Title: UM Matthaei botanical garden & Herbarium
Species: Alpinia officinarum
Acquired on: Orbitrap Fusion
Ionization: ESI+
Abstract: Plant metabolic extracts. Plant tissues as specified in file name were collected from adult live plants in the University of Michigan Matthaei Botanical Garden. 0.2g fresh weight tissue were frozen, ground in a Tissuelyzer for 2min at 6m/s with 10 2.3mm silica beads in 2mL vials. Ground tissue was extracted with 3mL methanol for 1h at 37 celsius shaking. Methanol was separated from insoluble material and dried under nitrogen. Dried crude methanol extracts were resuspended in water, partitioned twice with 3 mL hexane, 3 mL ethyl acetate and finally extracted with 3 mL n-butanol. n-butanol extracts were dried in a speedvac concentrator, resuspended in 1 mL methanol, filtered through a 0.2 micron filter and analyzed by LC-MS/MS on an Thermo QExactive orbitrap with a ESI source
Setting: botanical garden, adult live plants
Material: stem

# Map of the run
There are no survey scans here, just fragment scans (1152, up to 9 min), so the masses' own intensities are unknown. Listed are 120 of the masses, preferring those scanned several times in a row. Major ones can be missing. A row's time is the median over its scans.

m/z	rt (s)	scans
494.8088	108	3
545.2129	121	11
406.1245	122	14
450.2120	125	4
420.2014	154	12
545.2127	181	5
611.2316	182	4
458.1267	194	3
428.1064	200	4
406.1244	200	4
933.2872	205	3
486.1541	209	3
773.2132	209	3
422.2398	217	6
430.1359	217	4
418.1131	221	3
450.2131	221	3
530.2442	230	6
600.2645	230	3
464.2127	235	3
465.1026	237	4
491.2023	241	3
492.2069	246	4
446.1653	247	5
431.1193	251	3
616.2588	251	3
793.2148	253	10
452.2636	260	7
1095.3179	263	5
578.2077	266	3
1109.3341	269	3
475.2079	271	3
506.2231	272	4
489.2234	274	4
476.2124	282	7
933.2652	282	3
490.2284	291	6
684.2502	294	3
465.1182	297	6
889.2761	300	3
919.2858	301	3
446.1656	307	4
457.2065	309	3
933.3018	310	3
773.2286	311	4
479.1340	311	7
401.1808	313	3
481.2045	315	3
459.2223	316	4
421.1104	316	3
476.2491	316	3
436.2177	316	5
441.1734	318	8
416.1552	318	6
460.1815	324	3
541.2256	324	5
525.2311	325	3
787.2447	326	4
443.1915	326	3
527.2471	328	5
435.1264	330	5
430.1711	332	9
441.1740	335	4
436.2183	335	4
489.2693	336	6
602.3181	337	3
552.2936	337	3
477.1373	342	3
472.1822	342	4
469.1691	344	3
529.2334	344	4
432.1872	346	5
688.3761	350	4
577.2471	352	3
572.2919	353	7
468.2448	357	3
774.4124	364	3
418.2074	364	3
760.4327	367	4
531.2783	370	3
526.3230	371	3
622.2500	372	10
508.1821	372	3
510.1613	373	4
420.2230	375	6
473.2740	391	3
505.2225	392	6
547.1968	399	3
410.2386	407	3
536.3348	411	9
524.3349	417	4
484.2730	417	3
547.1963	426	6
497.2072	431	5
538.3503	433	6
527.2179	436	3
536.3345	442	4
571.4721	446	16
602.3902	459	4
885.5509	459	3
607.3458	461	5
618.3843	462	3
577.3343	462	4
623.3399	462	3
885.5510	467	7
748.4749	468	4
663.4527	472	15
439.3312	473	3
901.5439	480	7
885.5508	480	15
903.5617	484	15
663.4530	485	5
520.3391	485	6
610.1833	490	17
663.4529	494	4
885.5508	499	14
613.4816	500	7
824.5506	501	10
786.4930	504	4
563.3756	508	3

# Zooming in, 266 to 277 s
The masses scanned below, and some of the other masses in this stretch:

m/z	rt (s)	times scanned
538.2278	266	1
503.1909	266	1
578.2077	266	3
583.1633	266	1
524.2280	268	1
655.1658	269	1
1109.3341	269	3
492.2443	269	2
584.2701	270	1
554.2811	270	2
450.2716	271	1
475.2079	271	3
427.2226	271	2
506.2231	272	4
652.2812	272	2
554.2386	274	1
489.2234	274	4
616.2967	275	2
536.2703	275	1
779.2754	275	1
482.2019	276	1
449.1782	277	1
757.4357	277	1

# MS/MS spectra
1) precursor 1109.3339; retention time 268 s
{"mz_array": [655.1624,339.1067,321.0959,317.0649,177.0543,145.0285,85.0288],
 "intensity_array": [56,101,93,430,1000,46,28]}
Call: C50H61O28+; most likely C50H60O28 as [M+H]+. No structure assigned. Confidence 0.93. Class: Flavonoids.

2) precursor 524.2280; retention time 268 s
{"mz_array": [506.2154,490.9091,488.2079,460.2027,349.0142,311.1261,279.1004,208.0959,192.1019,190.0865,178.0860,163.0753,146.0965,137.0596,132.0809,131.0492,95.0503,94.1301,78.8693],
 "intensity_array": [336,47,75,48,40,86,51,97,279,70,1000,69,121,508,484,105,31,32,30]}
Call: Ion formula probably C29H34NO8+. Confidence 0.85.

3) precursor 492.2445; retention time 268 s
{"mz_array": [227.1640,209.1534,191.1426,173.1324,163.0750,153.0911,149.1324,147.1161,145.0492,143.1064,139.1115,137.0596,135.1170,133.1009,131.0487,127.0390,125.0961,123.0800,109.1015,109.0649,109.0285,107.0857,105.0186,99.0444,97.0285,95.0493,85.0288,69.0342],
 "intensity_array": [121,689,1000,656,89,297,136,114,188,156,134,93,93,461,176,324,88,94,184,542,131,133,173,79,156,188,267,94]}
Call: C22H38NO11+; most likely C22H34O11 as [M+NH4]+. No structure assigned. Confidence 0.97.

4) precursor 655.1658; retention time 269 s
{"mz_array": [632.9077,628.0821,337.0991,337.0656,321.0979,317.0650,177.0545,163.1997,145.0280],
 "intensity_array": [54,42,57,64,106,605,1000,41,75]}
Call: [M+H]+ of C32H30O15; a weak lead is isorhamnetin 3-O-(6"-O-feruloyl)-glucoside, COc1cc(C=CC(=O)OCC2OC(Oc3c(-c4ccc(O)c(OC)c4)oc4cc(O)cc(O)c4c3=O)C(O)C(O)C2O)ccc1O or something close to it. Confidence 0.52. Class: Flavonoids.
Candidates for C32H30O15 [M+H]+, with the chance of each: isorhamnetin 3-O-(6"-O-feruloyl)-glucoside, COc1cc(C=CC(=O)OCC2OC(Oc3c(-c4ccc(O)c(OC)c4)oc4cc(O)cc(O)c4c3=O)C(O)C(O)C2O)ccc1O, p=0.39; COc1cc(O)c2c(=O)c(OC3OC(COC(=O)C=Cc4ccc(O)c(OC)c4)C(O)C(O)C3O)c(-c3ccc(O)c(O)c3)oc2c1 (in silico), p=0.04; not listed, p=0.57

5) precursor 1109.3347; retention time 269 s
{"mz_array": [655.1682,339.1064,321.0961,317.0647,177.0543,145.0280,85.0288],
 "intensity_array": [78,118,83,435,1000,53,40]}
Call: Fragments: 655.1682 C32H31O15+, 339.1064 C16H19O8+, 321.0961 C16H17O7+, 317.0647 C16H13O7+, 177.0543 C10H9O3+, 145.0280 C9H5O2+. C50H61O28+; most likely C50H60O28 as [M+H]+. No structure assigned. Confidence 0.92. Class: Flavonoids.

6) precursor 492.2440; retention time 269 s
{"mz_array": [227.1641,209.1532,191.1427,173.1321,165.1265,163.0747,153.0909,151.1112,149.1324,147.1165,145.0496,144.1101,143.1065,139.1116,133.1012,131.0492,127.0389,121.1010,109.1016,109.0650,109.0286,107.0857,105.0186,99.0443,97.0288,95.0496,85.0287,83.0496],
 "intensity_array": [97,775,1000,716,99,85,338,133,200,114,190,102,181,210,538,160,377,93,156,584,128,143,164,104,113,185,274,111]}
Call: Peaks explained: 209.1532 C13H21O2+, 191.1427 C13H19O+, 173.1321 C13H17+, 109.0650 C7H9O+. C22H38NO11+; most likely C22H34O11 as [M+NH4]+. No structure assigned. Confidence 0.98.

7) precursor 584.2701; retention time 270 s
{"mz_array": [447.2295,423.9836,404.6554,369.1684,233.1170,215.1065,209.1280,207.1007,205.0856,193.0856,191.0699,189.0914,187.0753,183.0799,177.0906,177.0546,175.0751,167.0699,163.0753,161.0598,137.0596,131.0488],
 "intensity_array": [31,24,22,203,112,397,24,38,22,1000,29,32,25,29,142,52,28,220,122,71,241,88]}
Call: C28H42NO12+; most likely C28H38O12 as [M+NH4]+. No structure assigned. Confidence 0.99. Class: Diarylheptanoids.

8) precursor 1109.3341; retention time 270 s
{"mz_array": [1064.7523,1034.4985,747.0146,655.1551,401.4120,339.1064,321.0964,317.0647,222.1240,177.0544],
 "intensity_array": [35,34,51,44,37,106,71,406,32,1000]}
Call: C50H61O28+; most likely C50H60O28 as [M+H]+. No structure assigned. Confidence 0.90. Class: Flavonoids.

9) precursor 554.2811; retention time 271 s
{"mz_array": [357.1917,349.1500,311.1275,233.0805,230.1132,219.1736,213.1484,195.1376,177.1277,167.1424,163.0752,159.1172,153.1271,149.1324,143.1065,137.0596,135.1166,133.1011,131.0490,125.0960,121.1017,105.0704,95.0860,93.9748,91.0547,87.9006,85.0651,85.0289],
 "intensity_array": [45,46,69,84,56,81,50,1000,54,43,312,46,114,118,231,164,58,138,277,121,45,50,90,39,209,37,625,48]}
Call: C24H44NO13+; most likely C24H40O13 as [M+NH4]+. No structure assigned. This scan alone may not settle the call. Confidence 0.80.

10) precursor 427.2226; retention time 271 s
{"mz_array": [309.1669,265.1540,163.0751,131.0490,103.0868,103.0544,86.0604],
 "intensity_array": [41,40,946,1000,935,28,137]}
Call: Ion formula probably C24H31N2O5+. Confidence 0.79.

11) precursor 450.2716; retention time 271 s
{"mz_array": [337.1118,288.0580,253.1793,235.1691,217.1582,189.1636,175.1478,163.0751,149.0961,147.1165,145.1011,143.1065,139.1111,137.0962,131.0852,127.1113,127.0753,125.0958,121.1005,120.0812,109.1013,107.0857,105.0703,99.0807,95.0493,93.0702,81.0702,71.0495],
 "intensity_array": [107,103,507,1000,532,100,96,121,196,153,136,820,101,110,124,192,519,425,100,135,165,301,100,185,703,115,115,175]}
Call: C21H40NO9+; most likely C21H36O9 as [M+NH4]+. No structure assigned. Confidence 0.93.

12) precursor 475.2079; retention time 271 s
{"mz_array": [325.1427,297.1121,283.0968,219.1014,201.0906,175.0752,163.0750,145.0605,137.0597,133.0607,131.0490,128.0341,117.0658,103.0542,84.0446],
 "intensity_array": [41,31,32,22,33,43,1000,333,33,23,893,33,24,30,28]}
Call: By mass alone: 145.0605 C5H9N2O3+. Candidate ion formulas, none certain: C24H31N2O8+ 0.14. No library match.

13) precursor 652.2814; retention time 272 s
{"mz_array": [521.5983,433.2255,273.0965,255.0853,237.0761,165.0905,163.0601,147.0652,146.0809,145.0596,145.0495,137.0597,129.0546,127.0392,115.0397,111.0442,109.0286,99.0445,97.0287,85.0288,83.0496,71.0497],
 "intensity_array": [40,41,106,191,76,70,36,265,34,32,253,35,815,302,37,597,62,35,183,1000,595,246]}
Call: Fragments: 147.0652 C6H11O4+, 129.0546 C6H9O3+, 127.0392 C6H7O3+, 111.0442 C6H7O2+, 85.0288 C4H5O2+, 83.0496 C5H7O+. C28H46NO16+; most likely C28H42O16 as [M+NH4]+. No structure assigned. Confidence 0.99.

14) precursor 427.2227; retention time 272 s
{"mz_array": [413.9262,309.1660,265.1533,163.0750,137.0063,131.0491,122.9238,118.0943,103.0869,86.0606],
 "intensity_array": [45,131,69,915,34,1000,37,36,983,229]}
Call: Ion formula probably C24H31N2O5+. Confidence 0.79.

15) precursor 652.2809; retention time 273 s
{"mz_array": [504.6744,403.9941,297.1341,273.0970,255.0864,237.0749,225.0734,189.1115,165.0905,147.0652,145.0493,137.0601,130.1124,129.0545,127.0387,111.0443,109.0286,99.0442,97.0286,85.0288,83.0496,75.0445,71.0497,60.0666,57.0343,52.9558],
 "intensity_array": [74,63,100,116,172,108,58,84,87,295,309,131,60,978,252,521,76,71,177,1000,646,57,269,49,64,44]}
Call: C28H46NO16+; most likely C28H42O16 as [M+NH4]+. No structure assigned. Confidence 0.99.

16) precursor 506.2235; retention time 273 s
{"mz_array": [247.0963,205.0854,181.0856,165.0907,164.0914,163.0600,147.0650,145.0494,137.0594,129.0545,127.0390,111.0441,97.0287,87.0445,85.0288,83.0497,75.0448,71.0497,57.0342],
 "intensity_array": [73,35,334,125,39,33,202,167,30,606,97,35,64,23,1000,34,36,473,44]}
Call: Peaks explained: 181.0856 C10H13O3+, 129.0545 C6H9O3+, 85.0288 C4H5O2+, 71.0497 C4H7O+. [M+NH4]+ of C22H32O12; a weak lead is C=CCc1cc(OC)c(O)c(OC2OC(COC3OC(C)C(O)C(O)C3O)C(O)C(O)C2O)c1 or something close to it. Confidence 0.51. Class: Organooxygen compounds.
Candidates for C22H32O12 [M+NH4]+, with the chance of each: C=CCc1cc(OC)c(O)c(OC2OC(COC3OC(C)C(O)C(O)C3O)C(O)C(O)C2O)c1, p=0.19; COc1cc(C=CCO)ccc1OC1OC(COC2OC(C)C(O)C(O)C2O)C(O)C(O)C1O, p=0.03; not listed, p=0.78

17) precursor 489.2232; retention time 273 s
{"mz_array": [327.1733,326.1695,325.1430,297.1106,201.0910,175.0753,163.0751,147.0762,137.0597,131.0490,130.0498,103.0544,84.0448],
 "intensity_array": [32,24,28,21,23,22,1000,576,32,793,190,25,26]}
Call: By mass alone: 147.0762 C5H11N2O3+, 130.0498 C5H8NO3+. Candidate ion formulas, none certain: C25H33N2O8+ 0.32. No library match.

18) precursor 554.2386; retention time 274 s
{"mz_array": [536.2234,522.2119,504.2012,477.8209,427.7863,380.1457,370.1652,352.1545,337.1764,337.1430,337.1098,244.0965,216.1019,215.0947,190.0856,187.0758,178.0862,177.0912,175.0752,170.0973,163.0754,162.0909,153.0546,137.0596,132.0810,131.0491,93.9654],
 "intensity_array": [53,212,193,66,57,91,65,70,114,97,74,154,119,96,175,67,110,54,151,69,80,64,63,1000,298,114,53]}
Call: Neutral losses: CH4O to 522.2119. By mass alone: 153.0546 C8H9O3+, 132.0810 C9H10N+. Formula: undetermined. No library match.

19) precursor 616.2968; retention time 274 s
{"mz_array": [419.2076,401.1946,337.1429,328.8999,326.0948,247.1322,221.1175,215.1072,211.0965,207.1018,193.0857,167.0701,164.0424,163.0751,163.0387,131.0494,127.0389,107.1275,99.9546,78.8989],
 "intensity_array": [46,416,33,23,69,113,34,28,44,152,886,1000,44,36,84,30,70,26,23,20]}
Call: C29H46NO13+; most likely C29H42O13 as [M+NH4]+. No structure assigned. Confidence 0.98.
Candidates for C29H42O13 [M+NH4]+, with the chance of each: COc1cc(CCC(O)CC(CCc2cc(OC)c(O)c(OC)c2)OC2OC(CO)C(O)C(O)C2O)cc(OC)c1O (in silico), p=0.13; COc1cc(CCC(O)CC(O)CCc2cc(OC)c(OC3OC(CO)C(O)C(O)C3O)c(OC)c2)cc(OC)c1O (in silico), p=0.03; not listed, p=0.84

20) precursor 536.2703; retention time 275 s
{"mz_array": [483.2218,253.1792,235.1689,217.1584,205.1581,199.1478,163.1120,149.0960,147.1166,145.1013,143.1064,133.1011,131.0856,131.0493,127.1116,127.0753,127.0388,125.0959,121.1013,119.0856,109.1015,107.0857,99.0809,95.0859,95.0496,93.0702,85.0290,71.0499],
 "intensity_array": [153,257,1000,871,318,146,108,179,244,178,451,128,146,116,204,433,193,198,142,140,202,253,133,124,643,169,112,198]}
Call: Assigned ions: 235.1689 C15H23O2+, 217.1584 C15H21O+, 143.1064 C8H15O2+, 95.0496 C6H7O+. C24H42NO12+; most likely C24H38O12 as [M+NH4]+. No structure assigned. Confidence 0.97.

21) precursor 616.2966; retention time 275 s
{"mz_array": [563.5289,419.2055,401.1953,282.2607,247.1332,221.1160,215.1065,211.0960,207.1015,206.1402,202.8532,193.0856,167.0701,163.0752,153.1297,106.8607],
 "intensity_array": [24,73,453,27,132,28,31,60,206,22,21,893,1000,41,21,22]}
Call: Fragments: 207.1015 C12H15O3+, 193.0856 C11H13O3+, 167.0701 C9H11O3+. C29H46NO13+; most likely C29H42O13 as [M+NH4]+. No structure assigned. Confidence 0.99.
Candidates for C29H42O13 [M+NH4]+, with the chance of each: COc1cc(CCC(O)CC(CCc2cc(OC)c(O)c(OC)c2)OC2OC(CO)C(O)C(O)C2O)cc(OC)c1O (in silico), p=0.13; COc1cc(CCC(O)CC(O)CCc2cc(OC)c(OC3OC(CO)C(O)C(O)C3O)c(OC)c2)cc(OC)c1O (in silico), p=0.03; not listed, p=0.84

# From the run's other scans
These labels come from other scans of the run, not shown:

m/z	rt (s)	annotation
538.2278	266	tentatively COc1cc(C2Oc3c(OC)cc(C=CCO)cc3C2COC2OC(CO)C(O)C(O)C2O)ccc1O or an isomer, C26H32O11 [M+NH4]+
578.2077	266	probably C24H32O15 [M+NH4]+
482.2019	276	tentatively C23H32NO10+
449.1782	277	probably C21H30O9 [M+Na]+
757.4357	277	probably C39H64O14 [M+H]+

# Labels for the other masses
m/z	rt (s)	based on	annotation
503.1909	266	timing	probably [M+H-H2O]+ of the molecule that gives 538.2278 (C26H32O11)
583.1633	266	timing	probably [M+Na]+ of the molecule that gives 578.2077 (C24H32O15)
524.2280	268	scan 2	tentatively C29H34NO8+
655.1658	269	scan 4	tentatively isorhamnetin 3-O-(6"-O-feruloyl)-glucoside or an isomer, C32H30O15 [M+H]+
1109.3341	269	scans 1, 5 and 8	probably C50H60O28 [M+H]+
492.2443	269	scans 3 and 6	probably C22H34O11 [M+NH4]+
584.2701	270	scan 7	probably C28H38O12 [M+NH4]+
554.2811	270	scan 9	probably C24H40O13 [M+NH4]+
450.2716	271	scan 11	probably C21H36O9 [M+NH4]+
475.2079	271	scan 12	unassigned
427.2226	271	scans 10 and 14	tentatively C24H31N2O5+
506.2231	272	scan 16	tentatively C=CCc1cc(OC)c(O)c(OC2OC(COC3OC(C)C(O)C(O)C3O)C(O)C(O)C2O)c1 or an isomer, C22H32O12 [M+NH4]+
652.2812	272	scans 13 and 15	probably C28H42O16 [M+NH4]+
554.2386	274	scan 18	unassigned
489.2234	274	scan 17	unassigned
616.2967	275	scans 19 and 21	probably C29H42O13 [M+NH4]+
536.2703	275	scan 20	probably C24H38O12 [M+NH4]+
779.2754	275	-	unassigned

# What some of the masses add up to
- At 266 s, 2 masses probably come from one molecule, tentatively COc1cc(C2Oc3c(OC)cc(C=CCO)cc3C2COC2OC(CO)C(O)C(O)C2O)ccc1O or an isomer (C26H32O11): 538.2278 [M+NH4]+ and 503.1909 [M+H-H2O]+.
- At 266 s, 2 masses probably come from one molecule, C24H32O15: 578.2077 [M+NH4]+ and 583.1633 [M+Na]+.